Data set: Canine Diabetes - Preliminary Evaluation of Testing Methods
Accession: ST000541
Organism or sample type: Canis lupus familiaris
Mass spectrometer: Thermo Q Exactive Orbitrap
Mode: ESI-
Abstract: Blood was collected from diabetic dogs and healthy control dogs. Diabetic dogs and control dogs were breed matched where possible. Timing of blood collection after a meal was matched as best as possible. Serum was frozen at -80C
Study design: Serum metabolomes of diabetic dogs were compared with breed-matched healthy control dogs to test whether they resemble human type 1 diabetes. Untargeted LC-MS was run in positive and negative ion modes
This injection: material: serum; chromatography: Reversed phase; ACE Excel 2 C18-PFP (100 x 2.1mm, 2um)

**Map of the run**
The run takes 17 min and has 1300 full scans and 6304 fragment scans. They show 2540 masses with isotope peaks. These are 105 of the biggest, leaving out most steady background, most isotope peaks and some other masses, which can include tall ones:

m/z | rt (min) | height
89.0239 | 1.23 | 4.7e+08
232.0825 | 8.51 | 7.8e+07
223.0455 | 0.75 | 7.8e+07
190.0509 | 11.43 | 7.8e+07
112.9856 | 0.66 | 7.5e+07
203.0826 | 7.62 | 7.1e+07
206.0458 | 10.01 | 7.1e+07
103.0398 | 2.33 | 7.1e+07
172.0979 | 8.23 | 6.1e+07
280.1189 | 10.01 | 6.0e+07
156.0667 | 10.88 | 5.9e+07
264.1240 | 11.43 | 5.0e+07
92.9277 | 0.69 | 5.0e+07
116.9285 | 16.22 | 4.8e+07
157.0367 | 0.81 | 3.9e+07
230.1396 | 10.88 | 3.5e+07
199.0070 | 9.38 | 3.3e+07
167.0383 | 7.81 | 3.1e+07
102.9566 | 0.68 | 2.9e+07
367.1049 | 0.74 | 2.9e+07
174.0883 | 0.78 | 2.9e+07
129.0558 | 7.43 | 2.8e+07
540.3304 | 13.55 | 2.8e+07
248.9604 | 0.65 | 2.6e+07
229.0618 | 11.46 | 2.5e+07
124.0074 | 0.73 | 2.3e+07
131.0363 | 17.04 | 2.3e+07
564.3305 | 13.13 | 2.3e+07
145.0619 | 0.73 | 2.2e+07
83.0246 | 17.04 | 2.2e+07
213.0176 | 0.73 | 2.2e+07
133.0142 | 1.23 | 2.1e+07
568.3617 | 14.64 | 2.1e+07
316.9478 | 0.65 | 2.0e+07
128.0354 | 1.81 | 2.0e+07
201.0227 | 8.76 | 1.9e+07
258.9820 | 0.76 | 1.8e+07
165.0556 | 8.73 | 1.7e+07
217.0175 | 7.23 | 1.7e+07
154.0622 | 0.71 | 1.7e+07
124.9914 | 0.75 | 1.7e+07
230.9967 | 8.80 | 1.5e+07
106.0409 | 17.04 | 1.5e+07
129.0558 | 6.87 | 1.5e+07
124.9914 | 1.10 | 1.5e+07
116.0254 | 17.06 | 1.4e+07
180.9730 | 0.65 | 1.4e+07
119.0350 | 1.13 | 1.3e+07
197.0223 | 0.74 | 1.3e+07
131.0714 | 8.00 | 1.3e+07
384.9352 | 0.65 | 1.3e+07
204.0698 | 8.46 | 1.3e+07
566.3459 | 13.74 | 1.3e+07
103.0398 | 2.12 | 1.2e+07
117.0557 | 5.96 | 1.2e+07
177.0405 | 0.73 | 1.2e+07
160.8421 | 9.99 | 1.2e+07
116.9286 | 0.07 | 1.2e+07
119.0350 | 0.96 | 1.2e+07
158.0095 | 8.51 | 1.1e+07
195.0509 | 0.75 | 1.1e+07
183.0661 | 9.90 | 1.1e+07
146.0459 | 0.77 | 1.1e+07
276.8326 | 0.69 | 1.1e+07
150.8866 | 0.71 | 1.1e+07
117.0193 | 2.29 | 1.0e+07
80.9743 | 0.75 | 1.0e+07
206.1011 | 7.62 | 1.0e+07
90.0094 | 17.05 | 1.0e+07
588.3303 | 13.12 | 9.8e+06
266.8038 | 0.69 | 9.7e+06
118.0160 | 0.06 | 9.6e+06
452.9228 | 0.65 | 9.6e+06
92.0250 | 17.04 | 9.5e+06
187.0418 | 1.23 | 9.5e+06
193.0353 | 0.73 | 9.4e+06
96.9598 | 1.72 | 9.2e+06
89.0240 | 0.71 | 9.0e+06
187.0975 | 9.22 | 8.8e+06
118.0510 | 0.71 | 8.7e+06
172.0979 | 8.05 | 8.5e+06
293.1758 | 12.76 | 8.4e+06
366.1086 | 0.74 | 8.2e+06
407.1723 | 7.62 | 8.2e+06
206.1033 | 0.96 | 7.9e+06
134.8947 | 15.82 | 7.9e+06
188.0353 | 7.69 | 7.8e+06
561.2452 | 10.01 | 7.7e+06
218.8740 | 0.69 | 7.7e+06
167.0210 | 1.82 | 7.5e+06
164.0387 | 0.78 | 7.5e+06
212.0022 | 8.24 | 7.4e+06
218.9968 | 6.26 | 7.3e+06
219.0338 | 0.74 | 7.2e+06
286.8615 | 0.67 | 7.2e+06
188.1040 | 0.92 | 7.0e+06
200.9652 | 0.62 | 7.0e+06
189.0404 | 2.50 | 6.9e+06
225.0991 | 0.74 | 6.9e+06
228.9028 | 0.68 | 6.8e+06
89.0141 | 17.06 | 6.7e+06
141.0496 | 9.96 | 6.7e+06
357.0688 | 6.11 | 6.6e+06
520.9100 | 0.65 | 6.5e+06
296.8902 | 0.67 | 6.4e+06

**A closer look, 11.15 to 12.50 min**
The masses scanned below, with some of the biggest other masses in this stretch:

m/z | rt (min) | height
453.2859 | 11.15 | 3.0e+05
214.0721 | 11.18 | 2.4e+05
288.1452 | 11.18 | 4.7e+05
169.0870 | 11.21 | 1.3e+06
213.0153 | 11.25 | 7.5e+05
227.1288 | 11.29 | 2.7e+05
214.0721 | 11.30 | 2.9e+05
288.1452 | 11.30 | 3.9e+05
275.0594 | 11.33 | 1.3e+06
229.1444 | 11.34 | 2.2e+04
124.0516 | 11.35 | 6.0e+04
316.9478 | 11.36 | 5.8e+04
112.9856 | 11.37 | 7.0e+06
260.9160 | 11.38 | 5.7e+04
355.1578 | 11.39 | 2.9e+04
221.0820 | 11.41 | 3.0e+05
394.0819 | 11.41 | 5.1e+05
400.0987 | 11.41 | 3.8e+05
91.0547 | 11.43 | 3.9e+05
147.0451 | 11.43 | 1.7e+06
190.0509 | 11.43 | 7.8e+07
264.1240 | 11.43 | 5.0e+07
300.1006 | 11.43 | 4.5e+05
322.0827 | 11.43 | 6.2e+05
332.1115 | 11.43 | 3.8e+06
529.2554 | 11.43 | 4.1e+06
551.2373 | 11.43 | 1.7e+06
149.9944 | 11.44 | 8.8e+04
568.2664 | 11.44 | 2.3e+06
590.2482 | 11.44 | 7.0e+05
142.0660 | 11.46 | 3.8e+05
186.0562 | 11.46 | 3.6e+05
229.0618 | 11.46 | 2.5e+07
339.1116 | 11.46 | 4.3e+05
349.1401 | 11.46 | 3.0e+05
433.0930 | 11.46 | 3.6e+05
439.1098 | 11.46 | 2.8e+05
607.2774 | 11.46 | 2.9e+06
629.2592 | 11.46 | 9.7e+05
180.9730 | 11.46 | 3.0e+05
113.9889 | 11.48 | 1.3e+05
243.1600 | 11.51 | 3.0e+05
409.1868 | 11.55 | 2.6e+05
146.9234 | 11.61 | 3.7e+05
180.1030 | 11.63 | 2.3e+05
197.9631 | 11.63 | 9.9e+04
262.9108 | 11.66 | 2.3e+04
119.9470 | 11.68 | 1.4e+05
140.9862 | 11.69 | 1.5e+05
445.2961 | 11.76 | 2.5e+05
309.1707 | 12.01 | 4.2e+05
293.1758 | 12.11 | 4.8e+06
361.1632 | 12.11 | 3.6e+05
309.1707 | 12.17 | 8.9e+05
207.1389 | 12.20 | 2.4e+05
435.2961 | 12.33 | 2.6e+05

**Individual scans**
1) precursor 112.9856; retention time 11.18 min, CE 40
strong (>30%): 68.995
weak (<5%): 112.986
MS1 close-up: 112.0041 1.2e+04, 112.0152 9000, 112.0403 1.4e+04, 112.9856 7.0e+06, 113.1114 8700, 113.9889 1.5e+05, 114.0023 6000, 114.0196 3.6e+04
Likely Trifluoroacetic acid, O=C(O)C(F)(F)F (C2HF3O2, [M-H]-). Likely class: Carboxylic acids and derivatives.
Structure candidates for C2HF3O2 [M-H]-, most likely first: Trifluoroacetic acid, O=C(O)C(F)(F)F (0.81) | not listed (0.19)
Assigned peaks: 112.986: C2F3O2- (precursor) | 68.995: CF3- (CO2 lost)

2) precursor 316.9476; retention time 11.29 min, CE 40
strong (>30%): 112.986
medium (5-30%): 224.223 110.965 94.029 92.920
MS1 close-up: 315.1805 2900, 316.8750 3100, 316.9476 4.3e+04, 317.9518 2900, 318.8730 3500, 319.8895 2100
Likely inorganic or metal-containing ion.

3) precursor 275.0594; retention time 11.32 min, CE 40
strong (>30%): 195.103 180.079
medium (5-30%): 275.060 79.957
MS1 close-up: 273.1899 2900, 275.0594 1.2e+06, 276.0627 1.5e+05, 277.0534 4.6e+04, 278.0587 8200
Likely formula C11H16O6S ([M-H]-, ion C11H15O6S-). Likely class: Organic sulfuric acids and derivatives.
Assigned peaks: 275.060: C11H15O6S- (precursor) | 195.103: C11H15O3- (SO3 lost) | 180.079: C10H12O3-•

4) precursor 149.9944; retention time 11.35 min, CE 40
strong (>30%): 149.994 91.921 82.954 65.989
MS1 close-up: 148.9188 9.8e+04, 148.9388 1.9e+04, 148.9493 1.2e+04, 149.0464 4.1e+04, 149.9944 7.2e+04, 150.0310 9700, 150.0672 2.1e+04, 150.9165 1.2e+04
Likely inorganic or metal-containing ion. This scan alone may not settle the call.

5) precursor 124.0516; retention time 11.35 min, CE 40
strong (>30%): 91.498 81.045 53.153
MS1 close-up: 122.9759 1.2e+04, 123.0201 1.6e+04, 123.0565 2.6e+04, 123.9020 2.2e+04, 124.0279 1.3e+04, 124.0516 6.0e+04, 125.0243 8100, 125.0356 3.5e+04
Ion formula C5H6N3O-; adduct and structure open. This scan alone may not settle the call.

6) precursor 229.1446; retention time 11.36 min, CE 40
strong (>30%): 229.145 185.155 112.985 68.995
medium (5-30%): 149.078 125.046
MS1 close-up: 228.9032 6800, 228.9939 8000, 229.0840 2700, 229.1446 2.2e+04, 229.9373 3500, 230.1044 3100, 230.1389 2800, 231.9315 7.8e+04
Ion formula C12H21O4-; adduct and structure open.

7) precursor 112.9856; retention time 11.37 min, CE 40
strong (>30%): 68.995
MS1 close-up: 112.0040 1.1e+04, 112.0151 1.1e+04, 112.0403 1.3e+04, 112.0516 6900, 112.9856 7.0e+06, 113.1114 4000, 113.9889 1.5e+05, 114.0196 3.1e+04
Likely Trifluoroacetic acid, O=C(O)C(F)(F)F (C2HF3O2, [M-H]-). Likely class: Carboxylic acids and derivatives.
Structure candidates for C2HF3O2 [M-H]-, most likely first: Trifluoroacetic acid, O=C(O)C(F)(F)F (0.81) | not listed (0.19)
Assigned peaks: 68.995: CF3- (CO2 lost)

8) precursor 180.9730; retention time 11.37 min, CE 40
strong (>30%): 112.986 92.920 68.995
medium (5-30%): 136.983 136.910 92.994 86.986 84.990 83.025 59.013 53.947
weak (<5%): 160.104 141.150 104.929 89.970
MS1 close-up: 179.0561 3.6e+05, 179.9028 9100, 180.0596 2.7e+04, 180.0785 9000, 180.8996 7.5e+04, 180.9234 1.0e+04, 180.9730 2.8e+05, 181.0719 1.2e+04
Ion formula C3HF3NaO4-; adduct and structure open. Likely class: Carboxylic acids and derivatives. This ion alone may not settle the call.
Assigned peaks: 136.983: C2HF3NaO2- (CO2 lost) | 112.986: C2F3O2- (CHNaO2 lost) | 86.986: CHFNaO2- (C2F2O2 lost) | 84.990: CF3O- (C2HNaO3 lost) | 68.995: CF3-

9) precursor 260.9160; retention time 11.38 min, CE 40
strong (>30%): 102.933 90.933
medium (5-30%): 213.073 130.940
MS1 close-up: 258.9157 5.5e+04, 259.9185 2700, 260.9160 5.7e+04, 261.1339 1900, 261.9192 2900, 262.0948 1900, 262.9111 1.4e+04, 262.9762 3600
Likely inorganic or metal-containing ion.

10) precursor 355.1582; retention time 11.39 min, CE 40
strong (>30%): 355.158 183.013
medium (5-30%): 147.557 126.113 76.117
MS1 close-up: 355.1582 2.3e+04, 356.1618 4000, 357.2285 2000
Likely formula C18H28O5S ([M-H]-, ion C18H27O5S-). This scan alone may not settle the call.
Structure candidates for C18H28O5S [M-H]-, most likely first: CCC(CCCCCCCCC(=O)O)c1ccc(S(=O)(=O)O)cc1 (in silico) (0.09) | CC(CCCCCCCCCC(=O)O)c1ccc(S(=O)(=O)O)cc1 (in silico) (0.03) | not listed (0.88)
Assigned peaks: 355.158: C18H27O5S- (precursor) | 183.013: C8H7O3S-

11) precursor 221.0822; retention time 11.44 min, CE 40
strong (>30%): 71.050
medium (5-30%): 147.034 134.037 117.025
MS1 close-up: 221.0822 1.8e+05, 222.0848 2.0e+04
Likely formula C12H14O4 ([M-H]-, ion C12H13O4-). Likely class: Benzene and substituted derivatives.
Structure candidates for C12H14O4 [M-H]-, most likely first: Monobutyl phthalate, CCCCOC(=O)c1ccccc1C(=O)O (0.36) | not listed (0.64)
Assigned peaks: 134.037: C8H6O2-• | 71.050: C4H7O-

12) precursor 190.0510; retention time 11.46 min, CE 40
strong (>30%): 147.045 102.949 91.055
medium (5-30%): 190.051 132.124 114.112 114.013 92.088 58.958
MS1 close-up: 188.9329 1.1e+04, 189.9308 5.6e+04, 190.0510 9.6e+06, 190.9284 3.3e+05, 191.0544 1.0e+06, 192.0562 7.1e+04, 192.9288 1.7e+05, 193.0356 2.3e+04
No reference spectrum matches. No formula scored well. Neutral losses: HNCO to 147.045.

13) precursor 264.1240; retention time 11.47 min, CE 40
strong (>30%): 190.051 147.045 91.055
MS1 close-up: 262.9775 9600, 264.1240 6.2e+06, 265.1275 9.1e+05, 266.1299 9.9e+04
[M-H]- of C14H19NO4; probably Boc-Phe-OH, CC(C)(C)OC(=O)NC(Cc1ccccc1)C(=O)O or a near isomer.
Structure candidates for C14H19NO4 [M-H]-, most likely first: Boc-Phe-OH, CC(C)(C)OC(=O)NC(Cc1ccccc1)C(=O)O (0.48) | 2-(butoxycarbonylamino)-3-phenylpropanoic acid, CCCCOC(=O)NC(Cc1ccccc1)C(=O)O (0.05) | not listed (0.47)
Assigned peaks: 190.051: C10H8NO3- (C4H10O lost) | 147.045: C9H7O2- | 91.055: C7H7-

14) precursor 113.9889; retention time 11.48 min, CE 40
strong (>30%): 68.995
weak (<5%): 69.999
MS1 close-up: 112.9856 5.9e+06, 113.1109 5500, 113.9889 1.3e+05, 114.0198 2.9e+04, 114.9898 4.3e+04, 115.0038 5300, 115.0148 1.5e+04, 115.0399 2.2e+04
Likely Trifluoroacetic acid, O=C(O)C(F)(F)F (C2HF3O2, [M-H]-). Likely class: Carboxylic acids and derivatives. The selected precursor is its M+1 isotope peak.

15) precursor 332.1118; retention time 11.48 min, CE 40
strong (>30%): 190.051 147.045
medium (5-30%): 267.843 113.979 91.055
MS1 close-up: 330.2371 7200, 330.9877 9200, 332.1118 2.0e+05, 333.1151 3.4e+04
Appears at about the same time as scan 13, and the two masses fit one molecule, C14H19NO4, as [M-H]- there and [M-H+HCOONa]- here. [M-H+HCOONa]- of C14H19NO4; a weak lead is Boc-Phe-OH, CC(C)(C)OC(=O)NC(Cc1ccccc1)C(=O)O or something close to it. This ion alone may not settle the call.
Assigned peaks: 190.051: C10H8NO3- | 147.045: C9H7O2- | 91.055: C7H7-

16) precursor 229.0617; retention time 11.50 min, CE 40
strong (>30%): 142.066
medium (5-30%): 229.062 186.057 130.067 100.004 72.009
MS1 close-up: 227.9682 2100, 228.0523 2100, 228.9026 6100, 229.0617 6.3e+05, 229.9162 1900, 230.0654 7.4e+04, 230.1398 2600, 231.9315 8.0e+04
Likely formula C12H10N2O3 ([M-H]-, ion C12H9N2O3-). Likely class: Indoles and derivatives.
Structure candidates for C12H10N2O3 [M-H]-, most likely first: 3-(1H-indol-3-yl)-2-isocyanatopropanoic acid, O=C=NC(Cc1c[nH]c2ccccc12)C(=O)O (0.48) | O=c1[nH]c(Cc2c[nH]c3ccccc23)c(O)o1 (in silico) (0.03) | 5-hydroxy-4-(1H-indol-2-ylmethyl)-3H-1,3-oxazol-2-one, O=c1[nH]c(Cc2cc3ccccc3[nH]2)c(O)o1 (0.03) | not listed (0.46)
Assigned peaks: 229.062: C12H9N2O3- (precursor) | 142.066: C10H8N- (C2HNO3 lost) | 130.067: C9H8N- (C3HNO3 lost) | 100.004: C3H2NO3- | 72.009: C2H2NO2-

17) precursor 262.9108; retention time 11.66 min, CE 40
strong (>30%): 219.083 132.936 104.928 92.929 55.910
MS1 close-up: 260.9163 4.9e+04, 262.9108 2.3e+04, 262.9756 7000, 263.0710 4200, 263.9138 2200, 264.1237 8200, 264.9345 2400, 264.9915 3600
Likely inorganic or metal-containing ion.

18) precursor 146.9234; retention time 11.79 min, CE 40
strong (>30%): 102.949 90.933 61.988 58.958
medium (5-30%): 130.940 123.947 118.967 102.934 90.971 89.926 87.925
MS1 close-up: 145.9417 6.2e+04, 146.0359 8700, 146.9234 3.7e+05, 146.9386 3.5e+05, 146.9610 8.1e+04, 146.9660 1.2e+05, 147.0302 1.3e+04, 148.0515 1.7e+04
Likely inorganic or metal-containing ion. The spectrum may be mixed.

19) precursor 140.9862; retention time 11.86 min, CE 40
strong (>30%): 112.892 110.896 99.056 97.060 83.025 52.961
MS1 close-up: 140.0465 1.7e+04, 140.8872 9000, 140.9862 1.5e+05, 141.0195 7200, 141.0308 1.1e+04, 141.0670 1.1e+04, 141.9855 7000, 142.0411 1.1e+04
Likely inorganic or metal-containing ion. This scan alone may not settle the call.

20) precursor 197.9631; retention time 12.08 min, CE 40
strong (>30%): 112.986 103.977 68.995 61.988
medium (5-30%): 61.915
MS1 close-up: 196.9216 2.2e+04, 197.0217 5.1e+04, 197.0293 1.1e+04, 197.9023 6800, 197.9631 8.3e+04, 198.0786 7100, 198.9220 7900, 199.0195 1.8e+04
Likely salt cluster ion: C2NO5F3Na-.

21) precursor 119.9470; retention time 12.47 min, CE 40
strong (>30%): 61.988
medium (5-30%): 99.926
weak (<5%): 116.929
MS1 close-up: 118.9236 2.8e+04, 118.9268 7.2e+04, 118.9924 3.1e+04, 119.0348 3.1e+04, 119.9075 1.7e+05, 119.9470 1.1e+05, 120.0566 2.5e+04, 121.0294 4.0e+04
Likely inorganic or metal-containing ion. The spectrum may be mixed.

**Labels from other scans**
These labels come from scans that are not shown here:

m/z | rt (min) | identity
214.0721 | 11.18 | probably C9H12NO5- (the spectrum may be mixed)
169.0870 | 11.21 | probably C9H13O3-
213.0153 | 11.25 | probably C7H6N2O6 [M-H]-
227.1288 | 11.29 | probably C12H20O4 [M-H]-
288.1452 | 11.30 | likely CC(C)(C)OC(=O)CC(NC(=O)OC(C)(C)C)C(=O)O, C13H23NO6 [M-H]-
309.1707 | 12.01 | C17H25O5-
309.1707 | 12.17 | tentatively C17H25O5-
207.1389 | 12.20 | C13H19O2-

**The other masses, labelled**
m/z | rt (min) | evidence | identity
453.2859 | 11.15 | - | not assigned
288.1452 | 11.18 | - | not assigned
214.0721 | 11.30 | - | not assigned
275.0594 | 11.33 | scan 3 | probably C11H16O6S [M-H]-
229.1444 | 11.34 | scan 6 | probably C12H21O4-
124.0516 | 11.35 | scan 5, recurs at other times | probably C5H6N3O- (perhaps background, or a peak's tail)
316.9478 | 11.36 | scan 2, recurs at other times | probably an inorganic or metal-containing ion (perhaps background, or a peak's tail)
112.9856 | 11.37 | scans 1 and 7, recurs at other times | likely Trifluoroacetic acid, C2HF3O2 [M-H]-, usually a lab contaminant (perhaps background, or a peak's tail)
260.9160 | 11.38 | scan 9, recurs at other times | probably an inorganic or metal-containing ion (perhaps background, or a peak's tail)
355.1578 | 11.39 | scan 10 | probably C18H28O5S [M-H]-
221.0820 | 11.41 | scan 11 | probably C12H14O4 [M-H]-
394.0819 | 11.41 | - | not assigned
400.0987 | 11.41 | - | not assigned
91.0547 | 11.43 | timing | probably an in-source fragment of the molecule that gives 264.1240 (likely Boc-Phe-OH or an isomer)
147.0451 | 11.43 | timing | probably an in-source fragment of the molecule that gives 264.1240 (likely Boc-Phe-OH or an isomer)
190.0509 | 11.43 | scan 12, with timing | probably an in-source fragment of the molecule that gives 264.1240 (likely Boc-Phe-OH or an isomer)
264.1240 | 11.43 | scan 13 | likely Boc-Phe-OH or an isomer, C14H19NO4 [M-H]-
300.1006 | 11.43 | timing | probably [M+Cl]- of the molecule that gives 264.1240 (likely Boc-Phe-OH or an isomer)
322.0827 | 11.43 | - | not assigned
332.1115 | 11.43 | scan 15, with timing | probably [M-H+HCOONa]- of the molecule that gives 264.1240 (likely Boc-Phe-OH or an isomer)
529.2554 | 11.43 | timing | probably [2M-H]- of the molecule that gives 264.1240 (likely Boc-Phe-OH or an isomer)
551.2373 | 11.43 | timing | probably [2M+Na-2H]- of the molecule that gives 264.1240 (likely Boc-Phe-OH or an isomer)
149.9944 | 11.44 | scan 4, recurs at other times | probably an inorganic or metal-containing ion (perhaps background, or a peak's tail)
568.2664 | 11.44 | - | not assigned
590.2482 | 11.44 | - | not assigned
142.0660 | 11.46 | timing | probably an in-source fragment of the molecule that gives 229.0618 (C12H10N2O3)
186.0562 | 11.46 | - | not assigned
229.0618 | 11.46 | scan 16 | probably C12H10N2O3 [M-H]-
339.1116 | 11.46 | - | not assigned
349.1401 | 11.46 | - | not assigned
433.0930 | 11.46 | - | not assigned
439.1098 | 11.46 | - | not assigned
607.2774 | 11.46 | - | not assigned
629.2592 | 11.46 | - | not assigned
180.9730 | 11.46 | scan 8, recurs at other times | probably C3HF3NaO4- (perhaps background, or a peak's tail)
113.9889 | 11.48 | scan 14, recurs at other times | perhaps an isotope peak of C2F3O2- (perhaps background, or a peak's tail)
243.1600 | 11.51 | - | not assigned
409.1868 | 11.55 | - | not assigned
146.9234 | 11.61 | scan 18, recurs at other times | probably an inorganic or metal-containing ion (perhaps background, or a peak's tail)
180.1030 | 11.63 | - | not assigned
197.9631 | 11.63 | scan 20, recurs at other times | probably a salt cluster ion (perhaps background, or a peak's tail)
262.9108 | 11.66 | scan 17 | probably an inorganic or metal-containing ion
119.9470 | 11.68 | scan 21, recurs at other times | probably an inorganic or metal-containing ion (perhaps background, or a peak's tail)
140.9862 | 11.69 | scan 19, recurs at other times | probably an inorganic or metal-containing ion (perhaps background, or a peak's tail)
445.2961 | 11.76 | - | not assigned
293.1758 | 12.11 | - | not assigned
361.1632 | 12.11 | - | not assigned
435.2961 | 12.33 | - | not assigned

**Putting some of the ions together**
- At 11.43 min, 8 masses probably come from one molecule, likely Boc-Phe-OH or an isomer (C14H19NO4): 264.1240 [M-H]-, 300.1006 [M+Cl]-, 332.1115 [M-H+HCOONa]-, 529.2554 [2M-H]-, 551.2373 [2M+Na-2H]-, 91.0547 fragment, 147.0451 fragment and 190.0509 fragment.
- At 11.46 min, 2 masses probably come from one molecule, C12H10N2O3: 229.0618 [M-H]- and 142.0660 fragment.